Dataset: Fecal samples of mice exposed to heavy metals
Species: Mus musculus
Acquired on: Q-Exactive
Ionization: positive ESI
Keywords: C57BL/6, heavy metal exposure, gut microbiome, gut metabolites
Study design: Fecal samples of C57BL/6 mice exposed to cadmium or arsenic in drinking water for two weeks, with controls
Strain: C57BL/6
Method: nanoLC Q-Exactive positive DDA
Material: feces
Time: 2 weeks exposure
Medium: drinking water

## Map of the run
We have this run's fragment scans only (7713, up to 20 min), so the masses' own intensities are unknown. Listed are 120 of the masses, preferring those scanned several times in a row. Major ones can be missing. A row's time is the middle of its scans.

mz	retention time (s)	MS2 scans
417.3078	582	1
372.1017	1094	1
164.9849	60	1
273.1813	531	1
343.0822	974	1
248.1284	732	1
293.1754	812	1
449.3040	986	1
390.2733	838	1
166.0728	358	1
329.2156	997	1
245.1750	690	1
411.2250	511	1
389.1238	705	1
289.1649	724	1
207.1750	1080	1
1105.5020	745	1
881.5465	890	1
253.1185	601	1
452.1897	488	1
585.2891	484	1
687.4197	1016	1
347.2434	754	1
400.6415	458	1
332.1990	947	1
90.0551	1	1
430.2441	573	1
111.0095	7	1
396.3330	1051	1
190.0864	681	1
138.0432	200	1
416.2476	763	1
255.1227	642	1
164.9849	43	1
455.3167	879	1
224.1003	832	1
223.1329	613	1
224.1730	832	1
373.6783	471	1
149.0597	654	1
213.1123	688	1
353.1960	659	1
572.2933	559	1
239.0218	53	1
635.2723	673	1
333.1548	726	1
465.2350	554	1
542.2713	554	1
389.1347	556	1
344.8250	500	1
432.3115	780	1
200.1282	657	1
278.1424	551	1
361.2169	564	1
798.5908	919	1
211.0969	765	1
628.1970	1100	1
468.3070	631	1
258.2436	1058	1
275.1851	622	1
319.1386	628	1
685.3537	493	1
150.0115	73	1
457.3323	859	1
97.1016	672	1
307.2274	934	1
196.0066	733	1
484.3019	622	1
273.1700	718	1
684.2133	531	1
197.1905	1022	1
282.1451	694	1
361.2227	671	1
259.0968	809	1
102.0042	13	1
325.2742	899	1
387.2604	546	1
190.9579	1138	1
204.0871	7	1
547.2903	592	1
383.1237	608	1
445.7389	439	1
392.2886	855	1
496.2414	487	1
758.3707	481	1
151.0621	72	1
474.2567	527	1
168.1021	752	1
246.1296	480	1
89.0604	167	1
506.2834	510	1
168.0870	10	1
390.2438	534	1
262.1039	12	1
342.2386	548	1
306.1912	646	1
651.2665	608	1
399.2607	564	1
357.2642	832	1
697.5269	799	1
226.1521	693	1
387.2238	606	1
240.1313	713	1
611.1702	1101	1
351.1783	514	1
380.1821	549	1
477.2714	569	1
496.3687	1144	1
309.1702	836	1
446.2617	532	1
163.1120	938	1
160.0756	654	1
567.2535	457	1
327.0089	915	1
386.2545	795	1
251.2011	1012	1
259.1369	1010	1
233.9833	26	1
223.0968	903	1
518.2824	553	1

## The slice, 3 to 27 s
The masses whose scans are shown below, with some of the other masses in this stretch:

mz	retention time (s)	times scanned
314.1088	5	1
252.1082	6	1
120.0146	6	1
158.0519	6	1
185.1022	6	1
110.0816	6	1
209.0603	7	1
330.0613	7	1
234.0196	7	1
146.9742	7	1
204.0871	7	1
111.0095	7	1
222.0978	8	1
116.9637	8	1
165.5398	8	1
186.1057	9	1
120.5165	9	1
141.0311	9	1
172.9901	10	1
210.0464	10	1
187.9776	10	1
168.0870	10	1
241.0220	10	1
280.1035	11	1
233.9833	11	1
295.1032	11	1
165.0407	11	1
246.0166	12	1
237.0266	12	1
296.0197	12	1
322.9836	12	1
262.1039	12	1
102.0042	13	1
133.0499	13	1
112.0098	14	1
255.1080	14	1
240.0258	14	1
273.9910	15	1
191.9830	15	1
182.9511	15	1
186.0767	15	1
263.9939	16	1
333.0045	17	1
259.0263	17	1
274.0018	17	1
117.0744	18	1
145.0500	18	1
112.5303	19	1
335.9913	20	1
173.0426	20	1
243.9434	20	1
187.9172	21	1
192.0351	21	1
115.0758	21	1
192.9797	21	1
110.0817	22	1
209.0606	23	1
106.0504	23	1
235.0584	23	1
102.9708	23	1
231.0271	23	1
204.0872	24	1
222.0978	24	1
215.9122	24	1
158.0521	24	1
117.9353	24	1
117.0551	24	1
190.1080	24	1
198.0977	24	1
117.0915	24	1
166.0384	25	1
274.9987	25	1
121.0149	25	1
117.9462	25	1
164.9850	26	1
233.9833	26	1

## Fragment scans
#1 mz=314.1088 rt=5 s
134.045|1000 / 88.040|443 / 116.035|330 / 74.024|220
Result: Precursor loses C6H12O6 to 134.045. By mass alone: 116.035 C4H6NO3+, 88.040 C3H6NO2+, 74.024 C2H4NO2+.

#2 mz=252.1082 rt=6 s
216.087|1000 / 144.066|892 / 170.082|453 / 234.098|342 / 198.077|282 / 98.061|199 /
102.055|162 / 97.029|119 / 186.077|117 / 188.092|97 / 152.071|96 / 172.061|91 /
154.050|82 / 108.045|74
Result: Ion C9H18NO7+, likely [M+H]+ of C9H17NO7; structure open. Class: Carboxylic acids and derivatives.
Peak assignments:
- 97.029 C5H5O2+
- 98.061 C5H8NO+ loss of C4H10O6
- 102.055 C4H8NO2+ loss of C5H10O5
- 108.045 C6H6NO+
- 144.066 C6H10NO3+ loss of C3H8O4
- 152.071 C8H10NO2+
- 154.050 C7H8NO3+
- 170.082 C8H12NO3+
- 172.061 C7H10NO4+
- 186.077 C8H12NO4+
- 188.092 C8H14NO4+ loss of CH2O2 + H2O
- 198.077 C9H12NO4+ loss of 3 H2O
- 216.087 C9H14NO5+ loss of 2 H2O
- 234.098 C9H16NO6+ loss of H2O
Ranked candidates for C9H17NO7 [M+H]+:
- 0.05 CC(O)C(O)C(O)C(=O)NC(C)(CO)C(=O)O
- 0.05 CC(O)C(NC(C=O)C(O)C(O)CO)C(=O)O (in silico)
- 0.90 none of these

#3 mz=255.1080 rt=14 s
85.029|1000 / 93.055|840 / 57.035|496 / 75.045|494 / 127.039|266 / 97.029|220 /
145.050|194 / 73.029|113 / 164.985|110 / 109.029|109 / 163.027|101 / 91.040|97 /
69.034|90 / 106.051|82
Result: Ion C9H19O8+, likely [M+H]+ of C9H18O8; structure open.
Peak assignments:
- 57.035 C3H5O+ loss of C6H14O7
- 69.034 C4H5O+
- 73.029 C3H5O2+ loss of C6H14O6
- 75.045 C3H7O2+ loss of C6H12O6
- 85.029 C4H5O2+
- 91.040 C3H7O3+ loss of C6H12O5
- 93.055 C3H9O3+ loss of C6H10O5
- 97.029 C5H5O2+
- 109.029 C6H5O2+
- 127.039 C6H7O3+
- 145.050 C6H9O4+
Ranked candidates for C9H18O8 [M+H]+:
- 0.30 OCC(O)COC1OC(CO)C(O)C(O)C1O
- 0.23 2-(alpha-galactosyl)glycerol, OCC(CO)OC1OC(CO)C(O)C(O)C1O
- 0.05 OCC(CO)OC1(O)COC(CO)C(O)C1O
- 0.42 none of these

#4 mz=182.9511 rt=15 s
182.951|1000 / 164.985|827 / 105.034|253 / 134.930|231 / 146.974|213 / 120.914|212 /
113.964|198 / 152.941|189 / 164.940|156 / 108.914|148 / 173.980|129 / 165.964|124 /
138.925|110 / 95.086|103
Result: Reads as inorganic or metal-containing ion.

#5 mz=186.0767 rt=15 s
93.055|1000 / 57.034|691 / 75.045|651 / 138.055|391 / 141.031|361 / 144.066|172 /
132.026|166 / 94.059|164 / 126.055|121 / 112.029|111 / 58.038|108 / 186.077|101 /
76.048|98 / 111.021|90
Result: Ion formula probably C8H12NO4+.
Peak assignments:
- 57.034 C3H5O+ loss of C5H7NO3
- 75.045 C3H7O2+ loss of C5H5NO2
- 93.055 C3H9O3+ loss of C5H3NO
- 126.055 C6H8NO2+ loss of C2H4O2
- 138.055 C7H8NO2+ loss of CH4O2
- 144.066 C6H10NO3+ loss of C2H2O
- 186.077 C8H12NO4+ precursor

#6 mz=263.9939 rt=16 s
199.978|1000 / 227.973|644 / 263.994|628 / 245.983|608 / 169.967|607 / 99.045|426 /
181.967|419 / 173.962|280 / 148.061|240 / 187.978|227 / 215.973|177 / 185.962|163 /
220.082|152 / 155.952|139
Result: Reads as inorganic or metal-containing ion.

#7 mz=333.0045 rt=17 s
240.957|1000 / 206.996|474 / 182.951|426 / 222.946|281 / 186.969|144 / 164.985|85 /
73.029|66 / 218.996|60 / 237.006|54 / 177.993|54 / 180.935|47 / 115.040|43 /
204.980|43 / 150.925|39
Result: Reads as inorganic or metal-containing ion.

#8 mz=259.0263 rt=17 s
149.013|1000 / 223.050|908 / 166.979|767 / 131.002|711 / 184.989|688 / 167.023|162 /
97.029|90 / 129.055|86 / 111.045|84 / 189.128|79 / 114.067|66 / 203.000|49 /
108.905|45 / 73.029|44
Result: Reads as metal adduct ion.

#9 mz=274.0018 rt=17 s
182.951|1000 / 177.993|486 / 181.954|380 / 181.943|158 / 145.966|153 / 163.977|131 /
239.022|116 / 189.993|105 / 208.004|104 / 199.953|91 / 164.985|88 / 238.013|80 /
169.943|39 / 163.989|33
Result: Reads as inorganic or metal-containing ion.

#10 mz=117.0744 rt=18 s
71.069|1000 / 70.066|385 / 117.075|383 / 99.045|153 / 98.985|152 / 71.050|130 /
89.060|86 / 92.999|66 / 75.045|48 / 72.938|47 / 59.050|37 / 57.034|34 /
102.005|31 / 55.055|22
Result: The ion is C5H10NO2+. What was isolated is the M+1 isotope of that ion.

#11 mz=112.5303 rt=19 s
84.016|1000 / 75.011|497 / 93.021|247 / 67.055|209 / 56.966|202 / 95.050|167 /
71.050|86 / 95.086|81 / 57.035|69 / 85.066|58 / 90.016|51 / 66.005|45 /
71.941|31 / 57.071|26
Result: Not annotated.

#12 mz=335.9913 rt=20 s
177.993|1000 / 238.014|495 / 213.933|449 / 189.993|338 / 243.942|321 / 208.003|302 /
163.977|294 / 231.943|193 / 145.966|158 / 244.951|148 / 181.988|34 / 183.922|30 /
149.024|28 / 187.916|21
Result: Reads as inorganic or metal-containing ion.

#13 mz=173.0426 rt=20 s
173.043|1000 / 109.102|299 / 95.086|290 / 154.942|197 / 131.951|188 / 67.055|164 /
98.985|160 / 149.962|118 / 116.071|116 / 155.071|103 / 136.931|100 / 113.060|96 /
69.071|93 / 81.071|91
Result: No annotation.

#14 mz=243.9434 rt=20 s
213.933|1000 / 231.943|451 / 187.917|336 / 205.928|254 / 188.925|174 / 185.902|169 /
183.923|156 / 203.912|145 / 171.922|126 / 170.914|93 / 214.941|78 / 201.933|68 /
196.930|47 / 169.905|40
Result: Reads as inorganic or metal-containing ion.

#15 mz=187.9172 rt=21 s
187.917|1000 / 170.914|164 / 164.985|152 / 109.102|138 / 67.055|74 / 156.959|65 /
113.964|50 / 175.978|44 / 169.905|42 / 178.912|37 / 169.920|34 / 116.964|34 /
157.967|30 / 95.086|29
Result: Unassigned.

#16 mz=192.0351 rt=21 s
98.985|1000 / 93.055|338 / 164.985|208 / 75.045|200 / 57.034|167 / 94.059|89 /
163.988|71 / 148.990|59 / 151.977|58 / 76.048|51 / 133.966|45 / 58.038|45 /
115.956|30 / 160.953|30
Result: Reads as inorganic or metal-containing ion.

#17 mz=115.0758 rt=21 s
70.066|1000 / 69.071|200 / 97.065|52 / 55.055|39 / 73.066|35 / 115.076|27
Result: Precursor loses CH2O2 to 69.071. By mass alone: 97.065 C6H9O+, 70.066 C4H8N+, 69.071 C5H9+.

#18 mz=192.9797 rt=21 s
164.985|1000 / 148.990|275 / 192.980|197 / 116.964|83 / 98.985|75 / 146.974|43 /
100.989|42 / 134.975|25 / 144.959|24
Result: Reads as inorganic or metal-containing ion.

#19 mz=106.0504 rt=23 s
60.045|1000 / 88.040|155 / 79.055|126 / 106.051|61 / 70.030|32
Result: The ion is C3H8NO3+. Class: Carboxylic acids and derivatives.
Peak assignments:
- 60.045 C2H6NO+ loss of CH2O2
- 88.040 C3H6NO2+ loss of H2O
- 106.051 C3H8NO3+ precursor

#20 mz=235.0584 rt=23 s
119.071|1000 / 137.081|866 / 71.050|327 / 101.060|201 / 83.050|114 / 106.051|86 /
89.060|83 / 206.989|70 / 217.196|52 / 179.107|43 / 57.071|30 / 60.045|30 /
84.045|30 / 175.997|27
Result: Ranked ion formulas (unconfirmed): C7H16KO6+ 0.13. Precursor loses H3PO4 to 137.081. By mass alone: 106.051 C3H8NO3+, 101.060 C5H9O2+, 89.060 C4H9O2+, 83.050 C5H7O+, 71.050 C4H7O+.

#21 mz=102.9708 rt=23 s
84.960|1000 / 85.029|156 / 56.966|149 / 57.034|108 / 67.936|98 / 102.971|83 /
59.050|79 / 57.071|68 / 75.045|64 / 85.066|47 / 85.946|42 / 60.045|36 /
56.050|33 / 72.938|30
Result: Precursor loses H2O to 84.960, CH2O2 to 56.966.

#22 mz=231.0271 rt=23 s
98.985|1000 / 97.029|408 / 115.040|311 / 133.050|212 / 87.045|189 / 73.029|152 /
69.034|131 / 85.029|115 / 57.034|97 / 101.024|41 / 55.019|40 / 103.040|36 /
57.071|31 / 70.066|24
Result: Ion C5H12O8P+, likely [M+H]+ of C5H11O8P; structure open.
Peak assignments:
- 55.019 C3H3O+
- 57.034 C3H5O+ loss of C2H7O7P
- 69.034 C4H5O+
- 73.029 C3H5O2+ loss of C2H7O6P
- 85.029 C4H5O2+
- 87.045 C4H7O2+ loss of CH5O6P
- 97.029 C5H5O2+
- 98.985 H4O4P+ loss of C5H8O4
- 101.024 C4H5O3+
- 115.040 C5H7O3+
- 133.050 C5H9O4+ loss of H3PO4
Ranked candidates for C5H11O8P [M+H]+:
- 0.33 Ribulose 5-phosphate, O=C(CO)C(O)C(O)COP(=O)(O)O
- 0.67 none of these

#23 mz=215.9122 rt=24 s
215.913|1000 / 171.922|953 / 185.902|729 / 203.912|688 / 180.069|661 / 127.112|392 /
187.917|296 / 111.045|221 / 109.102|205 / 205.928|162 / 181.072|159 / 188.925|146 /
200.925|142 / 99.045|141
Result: Reads as iron adduct ion (FeC2H5O6Cl+).

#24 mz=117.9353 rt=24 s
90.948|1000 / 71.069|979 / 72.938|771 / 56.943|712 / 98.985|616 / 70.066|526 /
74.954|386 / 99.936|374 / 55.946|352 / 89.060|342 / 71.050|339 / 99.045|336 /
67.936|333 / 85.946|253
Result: No confident match or formula.

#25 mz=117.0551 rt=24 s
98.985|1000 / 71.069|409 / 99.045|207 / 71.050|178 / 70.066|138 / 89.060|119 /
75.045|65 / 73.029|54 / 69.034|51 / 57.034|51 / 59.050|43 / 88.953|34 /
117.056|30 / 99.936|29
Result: Precursor loses H2O to 99.045, CO to 89.060, CH2O2 to 71.050. By mass alone: 99.045 C5H7O2+, 89.060 C4H9O2+, 75.045 C3H7O2+, 73.029 C3H5O2+, 71.050 C4H7O+, 69.034 C4H5O+, 57.034 C3H5O+.

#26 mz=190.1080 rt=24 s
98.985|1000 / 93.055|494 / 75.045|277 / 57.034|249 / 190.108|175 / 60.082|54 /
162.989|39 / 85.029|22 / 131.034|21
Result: Ion formula probably C8H16NO4+.
Peak assignments:
- 57.034 C3H5O+ loss of C5H11NO3
- 60.082 C3H10N+ loss of C5H6O4
- 75.045 C3H7O2+ loss of C5H9NO2
- 93.055 C3H9O3+ loss of C5H7NO
- 190.108 C8H16NO4+ precursor
Ranked candidates for C8H16NO4 [M]+:
- 0.21 2,3-diformyloxypropyl(trimethyl)azanium, C[N+](C)(C)CC(COC=O)OC=O
- 0.79 none of these

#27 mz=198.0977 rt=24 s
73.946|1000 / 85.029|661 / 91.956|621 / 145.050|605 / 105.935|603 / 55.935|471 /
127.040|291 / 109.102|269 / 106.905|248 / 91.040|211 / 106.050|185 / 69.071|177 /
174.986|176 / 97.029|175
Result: Ion C6H16NO6+, likely [M+NH4]+ of C6H12O6; structure open. Much of the strong signal is not assigned to this ion.

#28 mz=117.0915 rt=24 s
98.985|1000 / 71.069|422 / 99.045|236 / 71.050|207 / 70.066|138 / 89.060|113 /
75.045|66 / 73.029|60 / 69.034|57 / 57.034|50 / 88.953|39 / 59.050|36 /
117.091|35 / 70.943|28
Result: Precursor loses C2H4 to 89.060, C2H6O to 71.050. By mass alone: 89.060 C4H9O2+, 75.045 C3H7O2+, 73.029 C3H5O2+, 71.050 C4H7O+, 70.066 C4H8N+.

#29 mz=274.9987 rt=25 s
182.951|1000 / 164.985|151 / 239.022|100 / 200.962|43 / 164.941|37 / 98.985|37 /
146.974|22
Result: Reads as inorganic or metal-containing ion.

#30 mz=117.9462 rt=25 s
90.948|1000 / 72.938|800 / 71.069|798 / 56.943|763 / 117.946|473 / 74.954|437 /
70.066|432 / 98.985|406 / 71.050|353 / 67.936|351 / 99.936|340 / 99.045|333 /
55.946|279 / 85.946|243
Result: Precursor loses H2O to 99.936.

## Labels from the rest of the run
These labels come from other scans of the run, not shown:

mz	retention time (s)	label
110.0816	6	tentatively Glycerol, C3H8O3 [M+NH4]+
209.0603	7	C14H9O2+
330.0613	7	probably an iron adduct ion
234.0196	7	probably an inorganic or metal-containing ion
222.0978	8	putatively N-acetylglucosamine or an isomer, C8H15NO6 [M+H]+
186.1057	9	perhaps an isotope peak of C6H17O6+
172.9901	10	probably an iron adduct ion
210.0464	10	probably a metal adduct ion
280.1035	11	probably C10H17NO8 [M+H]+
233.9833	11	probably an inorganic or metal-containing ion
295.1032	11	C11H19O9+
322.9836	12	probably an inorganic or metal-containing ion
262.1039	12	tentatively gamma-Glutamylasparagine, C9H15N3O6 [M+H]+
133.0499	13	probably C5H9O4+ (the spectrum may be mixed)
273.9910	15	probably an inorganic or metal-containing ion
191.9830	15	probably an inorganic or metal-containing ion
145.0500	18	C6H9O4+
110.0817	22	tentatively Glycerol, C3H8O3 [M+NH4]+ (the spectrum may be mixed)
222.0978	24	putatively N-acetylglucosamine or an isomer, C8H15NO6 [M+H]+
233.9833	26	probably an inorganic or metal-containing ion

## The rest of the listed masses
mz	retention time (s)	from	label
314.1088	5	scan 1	not assigned
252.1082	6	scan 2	probably C9H17NO7 [M+H]+
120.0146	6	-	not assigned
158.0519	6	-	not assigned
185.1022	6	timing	probably [2M+H]+ of the molecule that gives 110.0816 (tentatively Glycerol)
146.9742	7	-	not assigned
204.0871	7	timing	probably [M+H-H2O]+ of the molecule that gives 222.0978 (putatively N-acetylglucosamine or an isomer)
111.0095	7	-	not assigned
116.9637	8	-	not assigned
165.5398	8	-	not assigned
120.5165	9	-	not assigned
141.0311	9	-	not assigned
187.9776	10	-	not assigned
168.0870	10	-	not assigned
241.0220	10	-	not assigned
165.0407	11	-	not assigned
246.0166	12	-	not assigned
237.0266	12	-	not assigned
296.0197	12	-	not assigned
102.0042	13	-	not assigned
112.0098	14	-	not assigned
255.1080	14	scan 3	probably C9H18O8 [M+H]+
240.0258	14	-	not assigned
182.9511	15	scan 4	probably an inorganic or metal-containing ion
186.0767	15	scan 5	tentatively C8H12NO4+
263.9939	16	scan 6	probably an inorganic or metal-containing ion
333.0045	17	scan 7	probably an inorganic or metal-containing ion
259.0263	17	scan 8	probably a metal adduct ion
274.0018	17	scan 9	probably an inorganic or metal-containing ion
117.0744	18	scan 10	perhaps an isotope peak of C5H10NO2+
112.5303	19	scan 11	not assigned
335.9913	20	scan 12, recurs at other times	probably an inorganic or metal-containing ion (perhaps background, or a peak's tail)
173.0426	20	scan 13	not assigned
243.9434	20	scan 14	probably an inorganic or metal-containing ion
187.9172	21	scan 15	not assigned
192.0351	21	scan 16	probably an inorganic or metal-containing ion
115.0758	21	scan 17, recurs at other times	not assigned (perhaps background, or a peak's tail)
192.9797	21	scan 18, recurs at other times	probably an inorganic or metal-containing ion (perhaps background, or a peak's tail)
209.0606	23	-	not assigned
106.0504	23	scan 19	C3H8NO3+
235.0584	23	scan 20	not assigned
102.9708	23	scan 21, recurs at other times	not assigned (perhaps background, or a peak's tail)
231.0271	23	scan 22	probably C5H11O8P [M+H]+
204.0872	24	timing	probably [M+H-H2O]+ of the molecule that gives 222.0978 (putatively N-acetylglucosamine or an isomer)
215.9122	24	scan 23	probably an iron adduct ion
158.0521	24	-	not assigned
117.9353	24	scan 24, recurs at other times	not assigned (perhaps background, or a peak's tail)
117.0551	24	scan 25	not assigned
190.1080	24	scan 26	tentatively C8H16NO4+
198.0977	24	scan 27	probably C6H12O6 [M+NH4]+ (the spectrum may be mixed)
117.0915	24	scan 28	not assigned
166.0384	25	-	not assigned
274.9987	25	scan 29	probably an inorganic or metal-containing ion
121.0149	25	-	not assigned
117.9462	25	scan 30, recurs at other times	not assigned (perhaps background, or a peak's tail)
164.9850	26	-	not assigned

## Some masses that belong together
- At 6 s, 2 masses probably come from one molecule, tentatively Glycerol (C3H8O3): 110.0816 [M+NH4]+ and 185.1022 [2M+H]+.
- At 8 s, 2 masses probably come from one molecule, putatively N-acetylglucosamine or an isomer (C8H15NO6): 222.0978 [M+H]+ and 204.0871 [M+H-H2O]+.
- At 24 s, 2 masses probably come from one molecule, putatively N-acetylglucosamine or an isomer (C8H15NO6): 222.0978 [M+H]+ and 204.0872 [M+H-H2O]+.